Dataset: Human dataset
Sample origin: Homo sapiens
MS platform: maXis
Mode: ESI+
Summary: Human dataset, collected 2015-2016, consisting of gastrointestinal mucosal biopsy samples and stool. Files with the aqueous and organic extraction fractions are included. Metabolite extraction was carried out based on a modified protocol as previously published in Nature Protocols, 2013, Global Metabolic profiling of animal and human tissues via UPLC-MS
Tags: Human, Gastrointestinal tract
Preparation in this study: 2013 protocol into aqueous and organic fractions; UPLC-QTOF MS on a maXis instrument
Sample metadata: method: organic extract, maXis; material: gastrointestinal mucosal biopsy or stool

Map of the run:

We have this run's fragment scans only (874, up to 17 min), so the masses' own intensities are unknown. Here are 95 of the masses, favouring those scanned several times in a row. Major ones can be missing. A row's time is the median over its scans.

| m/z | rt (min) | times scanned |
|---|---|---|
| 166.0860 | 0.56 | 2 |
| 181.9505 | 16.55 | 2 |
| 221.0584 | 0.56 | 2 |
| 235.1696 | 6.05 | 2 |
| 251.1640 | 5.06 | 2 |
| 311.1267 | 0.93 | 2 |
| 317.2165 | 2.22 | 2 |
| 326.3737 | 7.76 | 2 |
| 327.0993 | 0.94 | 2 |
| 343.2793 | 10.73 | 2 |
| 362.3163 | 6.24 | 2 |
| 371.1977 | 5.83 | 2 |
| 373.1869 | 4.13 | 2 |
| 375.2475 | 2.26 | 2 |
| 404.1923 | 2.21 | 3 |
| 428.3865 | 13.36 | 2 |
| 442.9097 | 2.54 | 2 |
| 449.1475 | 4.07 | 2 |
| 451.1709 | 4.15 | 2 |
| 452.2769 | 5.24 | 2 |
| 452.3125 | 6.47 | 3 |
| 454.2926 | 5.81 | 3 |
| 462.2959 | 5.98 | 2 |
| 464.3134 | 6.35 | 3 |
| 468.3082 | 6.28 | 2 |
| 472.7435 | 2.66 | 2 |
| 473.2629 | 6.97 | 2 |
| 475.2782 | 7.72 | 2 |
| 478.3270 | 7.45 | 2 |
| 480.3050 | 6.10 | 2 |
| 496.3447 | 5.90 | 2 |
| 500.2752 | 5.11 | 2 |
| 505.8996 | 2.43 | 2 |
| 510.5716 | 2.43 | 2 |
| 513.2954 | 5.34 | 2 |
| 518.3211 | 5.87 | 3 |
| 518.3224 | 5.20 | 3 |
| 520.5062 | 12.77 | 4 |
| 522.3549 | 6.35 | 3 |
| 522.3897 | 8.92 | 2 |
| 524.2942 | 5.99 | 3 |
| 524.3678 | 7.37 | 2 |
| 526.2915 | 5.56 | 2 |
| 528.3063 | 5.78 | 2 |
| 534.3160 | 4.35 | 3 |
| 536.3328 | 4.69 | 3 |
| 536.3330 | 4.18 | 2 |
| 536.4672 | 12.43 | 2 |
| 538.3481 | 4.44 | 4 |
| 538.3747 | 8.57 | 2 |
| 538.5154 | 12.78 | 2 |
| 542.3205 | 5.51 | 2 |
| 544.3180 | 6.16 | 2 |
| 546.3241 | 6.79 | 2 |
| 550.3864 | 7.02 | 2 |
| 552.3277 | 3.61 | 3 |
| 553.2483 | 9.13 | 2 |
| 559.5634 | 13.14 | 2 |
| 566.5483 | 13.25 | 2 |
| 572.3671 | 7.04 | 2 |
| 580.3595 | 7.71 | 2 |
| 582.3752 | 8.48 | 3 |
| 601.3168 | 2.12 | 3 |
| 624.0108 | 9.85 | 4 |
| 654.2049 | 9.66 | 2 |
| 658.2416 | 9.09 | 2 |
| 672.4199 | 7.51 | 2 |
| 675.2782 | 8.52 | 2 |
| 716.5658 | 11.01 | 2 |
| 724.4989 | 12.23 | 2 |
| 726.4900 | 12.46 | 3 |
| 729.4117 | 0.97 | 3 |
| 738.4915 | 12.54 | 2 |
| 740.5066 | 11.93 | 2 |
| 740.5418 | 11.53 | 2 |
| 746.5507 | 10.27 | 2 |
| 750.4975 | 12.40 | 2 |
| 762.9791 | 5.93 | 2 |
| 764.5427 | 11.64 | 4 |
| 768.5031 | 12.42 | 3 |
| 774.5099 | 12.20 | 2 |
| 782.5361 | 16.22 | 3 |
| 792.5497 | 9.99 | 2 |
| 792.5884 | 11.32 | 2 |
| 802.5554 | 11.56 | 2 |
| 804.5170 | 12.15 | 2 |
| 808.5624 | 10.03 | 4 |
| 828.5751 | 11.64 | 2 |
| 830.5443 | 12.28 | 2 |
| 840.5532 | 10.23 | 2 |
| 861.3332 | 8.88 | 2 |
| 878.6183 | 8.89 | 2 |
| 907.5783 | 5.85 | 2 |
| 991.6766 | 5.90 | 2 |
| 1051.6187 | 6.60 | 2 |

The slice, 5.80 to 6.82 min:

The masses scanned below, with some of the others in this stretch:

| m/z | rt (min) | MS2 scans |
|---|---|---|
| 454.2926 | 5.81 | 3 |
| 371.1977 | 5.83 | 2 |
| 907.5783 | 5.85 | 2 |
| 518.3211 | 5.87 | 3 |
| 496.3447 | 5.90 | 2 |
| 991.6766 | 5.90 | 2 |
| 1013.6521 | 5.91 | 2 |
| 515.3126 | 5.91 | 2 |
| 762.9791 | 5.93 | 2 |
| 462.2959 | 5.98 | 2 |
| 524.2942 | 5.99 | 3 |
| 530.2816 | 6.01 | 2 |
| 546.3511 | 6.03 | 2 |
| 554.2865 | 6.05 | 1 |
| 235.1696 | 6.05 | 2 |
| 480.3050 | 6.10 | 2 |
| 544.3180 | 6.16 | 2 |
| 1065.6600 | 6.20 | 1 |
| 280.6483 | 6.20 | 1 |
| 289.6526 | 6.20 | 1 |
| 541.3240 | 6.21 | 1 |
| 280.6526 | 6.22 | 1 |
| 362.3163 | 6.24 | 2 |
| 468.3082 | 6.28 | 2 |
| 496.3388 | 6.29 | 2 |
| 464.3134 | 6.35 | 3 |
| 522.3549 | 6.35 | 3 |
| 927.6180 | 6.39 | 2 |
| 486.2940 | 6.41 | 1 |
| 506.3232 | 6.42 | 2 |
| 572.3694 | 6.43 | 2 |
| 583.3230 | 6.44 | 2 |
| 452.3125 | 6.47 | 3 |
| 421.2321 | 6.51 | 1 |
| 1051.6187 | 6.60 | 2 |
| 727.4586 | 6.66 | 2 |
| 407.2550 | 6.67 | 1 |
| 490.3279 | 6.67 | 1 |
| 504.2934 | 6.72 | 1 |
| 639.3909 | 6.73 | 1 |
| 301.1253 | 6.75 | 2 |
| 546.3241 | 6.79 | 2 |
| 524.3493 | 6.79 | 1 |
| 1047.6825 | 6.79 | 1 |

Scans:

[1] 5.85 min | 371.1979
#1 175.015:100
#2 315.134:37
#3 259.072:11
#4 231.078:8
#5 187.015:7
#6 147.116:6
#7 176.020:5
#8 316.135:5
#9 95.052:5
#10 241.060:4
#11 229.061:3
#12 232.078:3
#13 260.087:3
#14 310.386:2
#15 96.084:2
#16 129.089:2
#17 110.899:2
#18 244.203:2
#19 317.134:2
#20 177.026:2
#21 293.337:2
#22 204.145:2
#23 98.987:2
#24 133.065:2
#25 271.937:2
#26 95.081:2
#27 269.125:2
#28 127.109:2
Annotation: C19H32O5P+; most likely C19H31O5P as [M+H]+. No structure assigned. Estimated probability 0.73.
Peaks: m/z 147.116 C11H15+; m/z 231.078 C10H16O4P+; m/z 259.072 C11H16O5P+; m/z 315.134 C15H24O5P+ loss of C4H8
Possible structures for C19H31O5P [M+H]+ (probability): CC1(CO)COP(=O)(Oc2ccc(C(C)(C)C)cc2C(C)(C)C)OC1 (in silico), p=0.15; other, p=0.85

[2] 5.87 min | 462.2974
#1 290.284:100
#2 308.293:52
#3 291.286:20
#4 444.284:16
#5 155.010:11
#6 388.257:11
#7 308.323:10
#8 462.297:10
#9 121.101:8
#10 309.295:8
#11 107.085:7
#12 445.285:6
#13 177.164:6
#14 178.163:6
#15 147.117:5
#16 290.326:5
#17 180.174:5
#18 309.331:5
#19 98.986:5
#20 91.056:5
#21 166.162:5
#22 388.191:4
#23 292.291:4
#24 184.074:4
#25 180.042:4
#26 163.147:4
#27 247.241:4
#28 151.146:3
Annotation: Probably LPE O-18:3, C23H44NO6P, as [M+H]+. Estimated probability 0.84.
Peaks: m/z 91.056 C7H7+; m/z 107.085 C8H11+; m/z 121.101 C9H13+; m/z 147.117 C11H15+; m/z 155.010 C3H8O5P+; m/z 177.164 C13H21+; m/z 180.174 C12H22N+; m/z 290.284 C20H36N+; m/z 308.293 C20H38NO+; m/z 388.257 C20H39NO4P+ loss of C3H6O2; m/z 444.284 C23H43NO5P+ loss of H2O; m/z 462.297 C23H45NO6P+ (precursor)

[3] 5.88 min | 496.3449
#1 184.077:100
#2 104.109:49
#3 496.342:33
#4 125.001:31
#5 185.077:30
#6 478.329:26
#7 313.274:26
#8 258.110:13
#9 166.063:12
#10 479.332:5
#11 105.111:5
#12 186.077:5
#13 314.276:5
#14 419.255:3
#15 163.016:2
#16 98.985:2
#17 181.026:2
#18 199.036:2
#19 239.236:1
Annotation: Composition C24H51NO7P+; not identified further.

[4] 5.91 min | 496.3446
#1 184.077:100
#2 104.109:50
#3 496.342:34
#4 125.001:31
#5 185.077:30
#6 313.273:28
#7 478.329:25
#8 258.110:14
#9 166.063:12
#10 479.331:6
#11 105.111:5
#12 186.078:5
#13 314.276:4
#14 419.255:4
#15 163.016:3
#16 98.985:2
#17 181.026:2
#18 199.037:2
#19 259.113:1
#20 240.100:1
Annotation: Composition C24H51NO7P+; not identified further.

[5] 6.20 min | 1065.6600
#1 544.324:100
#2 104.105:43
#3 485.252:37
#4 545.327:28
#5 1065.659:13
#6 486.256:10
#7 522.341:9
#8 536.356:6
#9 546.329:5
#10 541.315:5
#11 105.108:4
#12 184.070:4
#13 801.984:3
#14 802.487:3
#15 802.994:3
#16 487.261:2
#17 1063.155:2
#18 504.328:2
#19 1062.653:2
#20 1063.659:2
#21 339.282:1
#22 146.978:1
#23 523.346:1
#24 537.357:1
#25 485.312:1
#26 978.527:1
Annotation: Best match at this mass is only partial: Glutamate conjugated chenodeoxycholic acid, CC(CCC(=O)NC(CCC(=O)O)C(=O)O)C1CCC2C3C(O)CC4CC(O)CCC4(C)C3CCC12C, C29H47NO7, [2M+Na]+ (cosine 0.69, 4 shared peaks). Fragments with one fitting formula: 104.105 C5H14NO+. Possible markers: 104.105 (choline).

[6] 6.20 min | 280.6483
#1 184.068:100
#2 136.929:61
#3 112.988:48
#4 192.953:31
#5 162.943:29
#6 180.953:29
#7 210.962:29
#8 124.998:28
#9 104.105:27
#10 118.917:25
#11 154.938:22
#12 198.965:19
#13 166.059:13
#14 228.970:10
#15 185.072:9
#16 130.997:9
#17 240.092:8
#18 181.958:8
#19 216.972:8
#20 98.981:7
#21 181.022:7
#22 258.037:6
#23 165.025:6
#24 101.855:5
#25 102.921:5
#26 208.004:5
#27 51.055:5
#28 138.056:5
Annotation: Likely inorganic or metal-containing ion. Estimated probability 0.80.

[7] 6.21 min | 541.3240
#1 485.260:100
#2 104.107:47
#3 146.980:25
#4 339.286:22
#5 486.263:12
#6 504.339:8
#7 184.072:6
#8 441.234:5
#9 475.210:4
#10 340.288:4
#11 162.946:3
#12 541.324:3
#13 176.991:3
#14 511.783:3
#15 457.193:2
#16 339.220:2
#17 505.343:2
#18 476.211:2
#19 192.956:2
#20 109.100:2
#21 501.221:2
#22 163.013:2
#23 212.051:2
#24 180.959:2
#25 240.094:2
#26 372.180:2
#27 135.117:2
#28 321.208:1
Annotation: Neutral losses: C4H8 to 485.260. Fragments with one fitting formula: 104.107 C5H14NO+. Possible markers: 104.107 (choline).

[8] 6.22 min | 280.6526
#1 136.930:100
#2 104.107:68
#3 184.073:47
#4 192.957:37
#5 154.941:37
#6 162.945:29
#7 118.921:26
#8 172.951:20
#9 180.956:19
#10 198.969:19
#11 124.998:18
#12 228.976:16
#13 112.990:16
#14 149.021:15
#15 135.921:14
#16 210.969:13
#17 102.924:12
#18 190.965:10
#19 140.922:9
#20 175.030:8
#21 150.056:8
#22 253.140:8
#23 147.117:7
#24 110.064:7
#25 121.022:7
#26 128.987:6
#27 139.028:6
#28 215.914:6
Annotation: Likely inorganic or metal-containing ion. Estimated probability 0.80.

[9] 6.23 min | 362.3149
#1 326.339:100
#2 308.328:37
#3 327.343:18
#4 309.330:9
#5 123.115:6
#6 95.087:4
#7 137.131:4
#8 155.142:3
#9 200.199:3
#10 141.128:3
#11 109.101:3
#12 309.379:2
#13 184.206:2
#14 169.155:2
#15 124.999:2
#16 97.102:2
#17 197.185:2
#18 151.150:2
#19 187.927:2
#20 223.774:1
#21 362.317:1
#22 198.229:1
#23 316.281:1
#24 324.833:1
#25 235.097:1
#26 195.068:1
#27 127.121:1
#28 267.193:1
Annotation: Tentative composition C21H45ClNO+. Estimated probability 0.59.
Peaks: m/z 95.087 C7H11+; m/z 123.115 C9H15+; m/z 308.328 C21H42N+; m/z 326.339 C21H44NO+ loss of HCl; m/z 362.317 C21H45ClNO+ (precursor)

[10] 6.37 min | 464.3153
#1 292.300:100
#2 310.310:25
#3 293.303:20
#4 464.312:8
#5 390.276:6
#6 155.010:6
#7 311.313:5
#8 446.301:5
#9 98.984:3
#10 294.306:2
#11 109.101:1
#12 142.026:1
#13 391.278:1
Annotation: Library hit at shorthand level: LPE O-18:2 | C23H46NO6P | [M+H]+.
Peaks: m/z 292.300 C20H38N+; m/z 310.310 C20H40NO+; m/z 390.276 C20H41NO4P+ loss of C3H6O2; m/z 446.301 C23H45NO5P+ loss of H2O; m/z 464.312 C23H47NO6P+ (precursor)

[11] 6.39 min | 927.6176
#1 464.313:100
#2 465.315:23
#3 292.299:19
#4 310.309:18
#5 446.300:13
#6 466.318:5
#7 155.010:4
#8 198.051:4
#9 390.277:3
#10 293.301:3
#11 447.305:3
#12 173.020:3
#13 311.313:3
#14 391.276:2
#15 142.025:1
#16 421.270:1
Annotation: Appears at about the same time as scan 10, and the two masses fit one molecule, C23H46NO6P, as [M+H]+ there and [2M+H]+ here. That would make the ion C46H93N2O12P2+.
Peaks: m/z 292.299 C20H38N+; m/z 310.309 C20H40NO+

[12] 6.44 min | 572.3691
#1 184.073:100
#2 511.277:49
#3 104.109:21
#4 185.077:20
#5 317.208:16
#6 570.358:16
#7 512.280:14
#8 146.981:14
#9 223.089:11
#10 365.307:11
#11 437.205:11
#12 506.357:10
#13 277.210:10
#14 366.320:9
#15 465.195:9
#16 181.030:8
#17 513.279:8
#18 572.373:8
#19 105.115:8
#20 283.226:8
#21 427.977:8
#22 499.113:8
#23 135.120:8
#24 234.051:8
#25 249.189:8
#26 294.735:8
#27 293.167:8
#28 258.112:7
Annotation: Tentative composition C30H55NO7P+. Estimated probability 0.68.
Peaks: m/z 184.073 C5H15NO4P+; m/z 234.051 C8H13NO5P+; m/z 283.226 C17H31O3+; m/z 317.208 C20H29O3+; m/z 365.307 C23H41O3+; m/z 506.357 C26H53NO6P+ loss of C4H2O; m/z 572.373 C30H55NO7P+ (precursor)

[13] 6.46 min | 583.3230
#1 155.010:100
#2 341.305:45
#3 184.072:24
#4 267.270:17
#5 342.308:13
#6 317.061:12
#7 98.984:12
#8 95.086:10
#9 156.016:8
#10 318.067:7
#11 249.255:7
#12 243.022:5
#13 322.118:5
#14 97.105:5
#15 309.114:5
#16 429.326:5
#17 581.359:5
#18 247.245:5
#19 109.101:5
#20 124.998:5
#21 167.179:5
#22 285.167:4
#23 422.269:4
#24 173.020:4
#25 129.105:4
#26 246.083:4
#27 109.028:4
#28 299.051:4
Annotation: Probably LPI 18:0, C27H53O12P, as [M+H-H2O]+. Estimated probability 0.73.
Peaks: m/z 95.086 C7H11+; m/z 98.984 H4O4P+; m/z 109.101 C8H13+; m/z 124.998 C2H6O4P+; m/z 155.010 C3H8O5P+; m/z 167.179 C12H23+; m/z 173.020 C3H10O6P+; m/z 249.255 C18H33+; m/z 267.270 C18H35O+; m/z 285.167 C15H25O5+; m/z 341.305 C21H41O3+

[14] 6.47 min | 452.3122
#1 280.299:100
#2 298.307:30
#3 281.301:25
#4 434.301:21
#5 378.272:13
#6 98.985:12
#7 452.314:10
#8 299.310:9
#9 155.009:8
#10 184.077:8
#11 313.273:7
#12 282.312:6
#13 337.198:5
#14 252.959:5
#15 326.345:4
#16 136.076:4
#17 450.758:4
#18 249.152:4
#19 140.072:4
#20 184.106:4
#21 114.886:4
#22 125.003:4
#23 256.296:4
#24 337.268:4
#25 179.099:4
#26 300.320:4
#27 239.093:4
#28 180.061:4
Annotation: Tentative composition C22H47NO6P+. Estimated probability 0.77.
Peaks: m/z 98.985 H4O4P+; m/z 136.076 C8H10NO+; m/z 155.009 C3H8O5P+; m/z 280.299 C19H38N+; m/z 282.312 C19H40N+; m/z 298.307 C19H40NO+; m/z 313.273 C19H37O3+; m/z 378.272 C19H41NO4P+ loss of C3H6O2; m/z 434.301 C22H45NO5P+ loss of H2O; m/z 452.314 C22H47NO6P+ (precursor)

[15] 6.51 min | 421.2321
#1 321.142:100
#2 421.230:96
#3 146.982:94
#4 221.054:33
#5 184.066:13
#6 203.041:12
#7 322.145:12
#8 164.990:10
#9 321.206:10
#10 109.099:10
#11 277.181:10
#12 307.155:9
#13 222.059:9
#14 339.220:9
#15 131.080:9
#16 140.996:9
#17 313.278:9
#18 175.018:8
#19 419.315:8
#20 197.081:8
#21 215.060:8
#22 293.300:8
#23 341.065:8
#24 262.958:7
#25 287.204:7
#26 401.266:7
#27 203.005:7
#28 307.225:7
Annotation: Tentatively Tri(butoxyethyl)phosphate, CCCCOCCOP(=O)(OCCOCCCC)OCCOCCCC (C18H39O7P, [M+Na]+). Estimated probability 0.58.
Peaks: m/z 164.990 C2H7NaO5P+; m/z 197.081 C10H13O4+; m/z 277.181 C17H25O3+; m/z 321.142 C12H27NaO6P+; m/z 421.230 C18H39NaO7P+ (precursor)
Possible structures for C18H39O7P [M+Na]+ (probability): Tri(butoxyethyl)phosphate, CCCCOCCOP(=O)(OCCOCCCC)OCCOCCCC, p=0.64; other, p=0.36

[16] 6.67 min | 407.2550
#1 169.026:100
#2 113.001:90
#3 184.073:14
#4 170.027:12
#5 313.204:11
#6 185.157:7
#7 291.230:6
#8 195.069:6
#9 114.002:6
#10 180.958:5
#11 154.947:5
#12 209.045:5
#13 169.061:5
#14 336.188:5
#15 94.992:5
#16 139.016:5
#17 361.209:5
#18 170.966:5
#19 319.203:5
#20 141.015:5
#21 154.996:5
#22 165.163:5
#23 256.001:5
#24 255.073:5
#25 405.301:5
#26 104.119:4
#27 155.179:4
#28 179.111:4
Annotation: C20H40O6P+; most likely C20H39O6P as [M+H]+. No structure assigned. A better scan would help confirm this. Estimated probability 0.74.
Peaks: m/z 113.001 CH6O4P+; m/z 155.179 C11H23+; m/z 165.163 C12H21+; m/z 169.061 C5H14O4P+; m/z 291.230 C19H31O2+; m/z 319.203 C16H32O4P+ loss of C4H8O2; m/z 361.209 C18H34O5P+ loss of C2H6O
Possible structures (probability): CCCCCCCCCCCCCCCC(=O)OCC1COP(=O)(OC)O1 as [M+H]+ (in silico), p=0.11; CCCCCCCCCCCCCCCC(=O)OCC(O)COP(=O)(O)OC as [M+H-H2O]+, p=0.06; other, p=0.83

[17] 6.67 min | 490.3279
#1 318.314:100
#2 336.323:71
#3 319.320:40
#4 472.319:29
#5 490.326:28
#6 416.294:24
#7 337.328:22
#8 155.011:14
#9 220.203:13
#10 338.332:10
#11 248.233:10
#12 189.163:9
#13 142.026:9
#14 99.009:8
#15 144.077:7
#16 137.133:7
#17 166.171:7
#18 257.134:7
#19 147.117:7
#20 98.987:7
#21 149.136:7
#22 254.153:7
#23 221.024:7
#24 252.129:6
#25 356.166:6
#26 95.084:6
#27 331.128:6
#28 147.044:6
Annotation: Tentatively the lipid LPE O-20:3 (C25H48NO6P, [M+H]+). A better scan would help confirm this. Estimated probability 0.57.
Peaks: m/z 95.084 C7H11+; m/z 99.009 C4H3O3+; m/z 137.133 C10H17+; m/z 142.026 C2H9NO4P+; m/z 147.044 C9H7O2+; m/z 147.117 C11H15+; m/z 189.163 C14H21+; m/z 220.203 C15H26N+; m/z 318.314 C22H40N+; m/z 336.323 C22H42NO+; m/z 472.319 C25H47NO5P+ loss of H2O; m/z 490.326 C25H49NO6P+ (precursor)

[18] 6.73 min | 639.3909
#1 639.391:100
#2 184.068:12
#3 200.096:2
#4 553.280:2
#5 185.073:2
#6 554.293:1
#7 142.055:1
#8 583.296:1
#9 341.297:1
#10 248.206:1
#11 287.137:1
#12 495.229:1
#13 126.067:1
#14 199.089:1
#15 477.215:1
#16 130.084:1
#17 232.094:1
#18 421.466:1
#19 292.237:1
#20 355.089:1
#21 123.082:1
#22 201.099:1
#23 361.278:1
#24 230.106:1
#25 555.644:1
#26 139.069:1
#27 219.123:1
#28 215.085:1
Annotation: Probably PC 22:2;O2, C30H56NO10P, as [M+NH4]+. A better scan would help confirm this. Estimated probability 0.72.
Peaks: m/z 355.089 C11H20N2O9P+; m/z 495.229 C22H40O10P+; m/z 553.280 C24H46N2O10P+ loss of C6H14

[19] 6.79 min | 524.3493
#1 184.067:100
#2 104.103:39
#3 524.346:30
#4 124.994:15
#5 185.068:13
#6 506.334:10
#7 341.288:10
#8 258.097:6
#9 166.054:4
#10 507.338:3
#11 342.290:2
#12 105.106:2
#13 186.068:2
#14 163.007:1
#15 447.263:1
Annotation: Tentative composition C27H51NNaO7+. Another ion of the same compound would help confirm this. Much of the strong signal is not assigned to this ion.

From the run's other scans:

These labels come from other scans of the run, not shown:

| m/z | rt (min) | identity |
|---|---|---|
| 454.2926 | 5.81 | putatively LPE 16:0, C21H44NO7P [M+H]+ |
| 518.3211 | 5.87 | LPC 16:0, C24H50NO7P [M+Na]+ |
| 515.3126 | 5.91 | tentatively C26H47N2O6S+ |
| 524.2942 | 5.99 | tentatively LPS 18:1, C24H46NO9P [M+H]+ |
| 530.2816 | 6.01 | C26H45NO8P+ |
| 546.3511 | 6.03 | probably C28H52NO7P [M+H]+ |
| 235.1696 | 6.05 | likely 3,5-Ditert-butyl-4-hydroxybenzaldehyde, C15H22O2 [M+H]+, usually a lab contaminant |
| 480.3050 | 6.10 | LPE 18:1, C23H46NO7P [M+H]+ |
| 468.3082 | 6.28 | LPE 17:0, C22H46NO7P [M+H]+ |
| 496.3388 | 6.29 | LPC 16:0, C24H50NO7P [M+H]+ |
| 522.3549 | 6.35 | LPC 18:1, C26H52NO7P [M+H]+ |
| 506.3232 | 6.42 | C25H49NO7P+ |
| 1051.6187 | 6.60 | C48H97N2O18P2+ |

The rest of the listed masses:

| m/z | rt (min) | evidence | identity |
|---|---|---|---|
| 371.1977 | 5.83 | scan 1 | probably C19H31O5P [M+H]+ |
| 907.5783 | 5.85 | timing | probably [2M+H]+ of the molecule that gives 454.2926 (putatively LPE 16:0) |
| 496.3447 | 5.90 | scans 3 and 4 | probably C24H51NO7P+ |
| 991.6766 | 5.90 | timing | probably [2M+H]+ of the molecule that gives 518.3211 (LPC 16:0) |
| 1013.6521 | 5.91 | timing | probably [2M+Na]+ of the molecule that gives 518.3211 (LPC 16:0) |
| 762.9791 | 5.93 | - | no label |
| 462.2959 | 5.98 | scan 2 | likely LPE O-18:3, C23H44NO6P [M+H]+ |
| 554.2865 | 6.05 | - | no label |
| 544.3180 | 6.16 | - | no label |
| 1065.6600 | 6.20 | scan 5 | no label |
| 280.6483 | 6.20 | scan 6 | probably an inorganic or metal-containing ion |
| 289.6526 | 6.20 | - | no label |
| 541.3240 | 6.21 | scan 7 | no label |
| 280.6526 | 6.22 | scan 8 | probably an inorganic or metal-containing ion |
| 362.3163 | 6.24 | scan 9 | tentatively C21H45ClNO+ |
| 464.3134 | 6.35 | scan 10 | putatively LPE O-18:2, C23H46NO6P [M+H]+ |
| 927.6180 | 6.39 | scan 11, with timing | probably [2M+H]+ of the molecule that gives 464.3134 (putatively LPE O-18:2) |
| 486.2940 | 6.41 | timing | probably [M+Na]+ of the molecule that gives 464.3134 (putatively LPE O-18:2) |
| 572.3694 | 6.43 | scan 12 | tentatively C30H55NO7P+ |
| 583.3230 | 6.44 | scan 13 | likely LPI 18:0, C27H53O12P [M+H-H2O]+ |
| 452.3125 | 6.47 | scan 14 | tentatively C22H47NO6P+ |
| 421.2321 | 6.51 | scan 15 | tentatively Tri(butoxyethyl)phosphate, C18H39O7P [M+Na]+, usually a lab contaminant |
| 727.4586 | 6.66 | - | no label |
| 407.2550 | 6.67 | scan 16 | probably C20H39O6P [M+H]+ |
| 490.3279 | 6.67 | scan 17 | tentatively LPE O-20:3, C25H48NO6P [M+H]+ |
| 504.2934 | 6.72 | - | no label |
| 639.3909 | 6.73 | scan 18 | likely PC 22:2;O2, C30H56NO10P [M+NH4]+ |
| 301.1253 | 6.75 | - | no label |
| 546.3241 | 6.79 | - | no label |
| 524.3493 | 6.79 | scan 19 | tentatively C27H51NNaO7+ (the spectrum may be mixed) |
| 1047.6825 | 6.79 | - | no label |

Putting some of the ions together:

- At 5.81 min, 2 masses probably come from one molecule, putatively LPE 16:0 (C21H44NO7P): 454.2926 [M+H]+ and 907.5783 [2M+H]+.
- At 5.87 min, 3 masses probably come from one molecule, LPC 16:0 (C24H50NO7P): 518.3211 [M+Na]+, 991.6766 [2M+H]+ and 1013.6521 [2M+Na]+.
- At 6.35 min, 3 masses probably come from one molecule, putatively LPE O-18:2 (C23H46NO6P): 464.3134 [M+H]+, 486.2940 [M+Na]+ and 927.6180 [2M+H]+.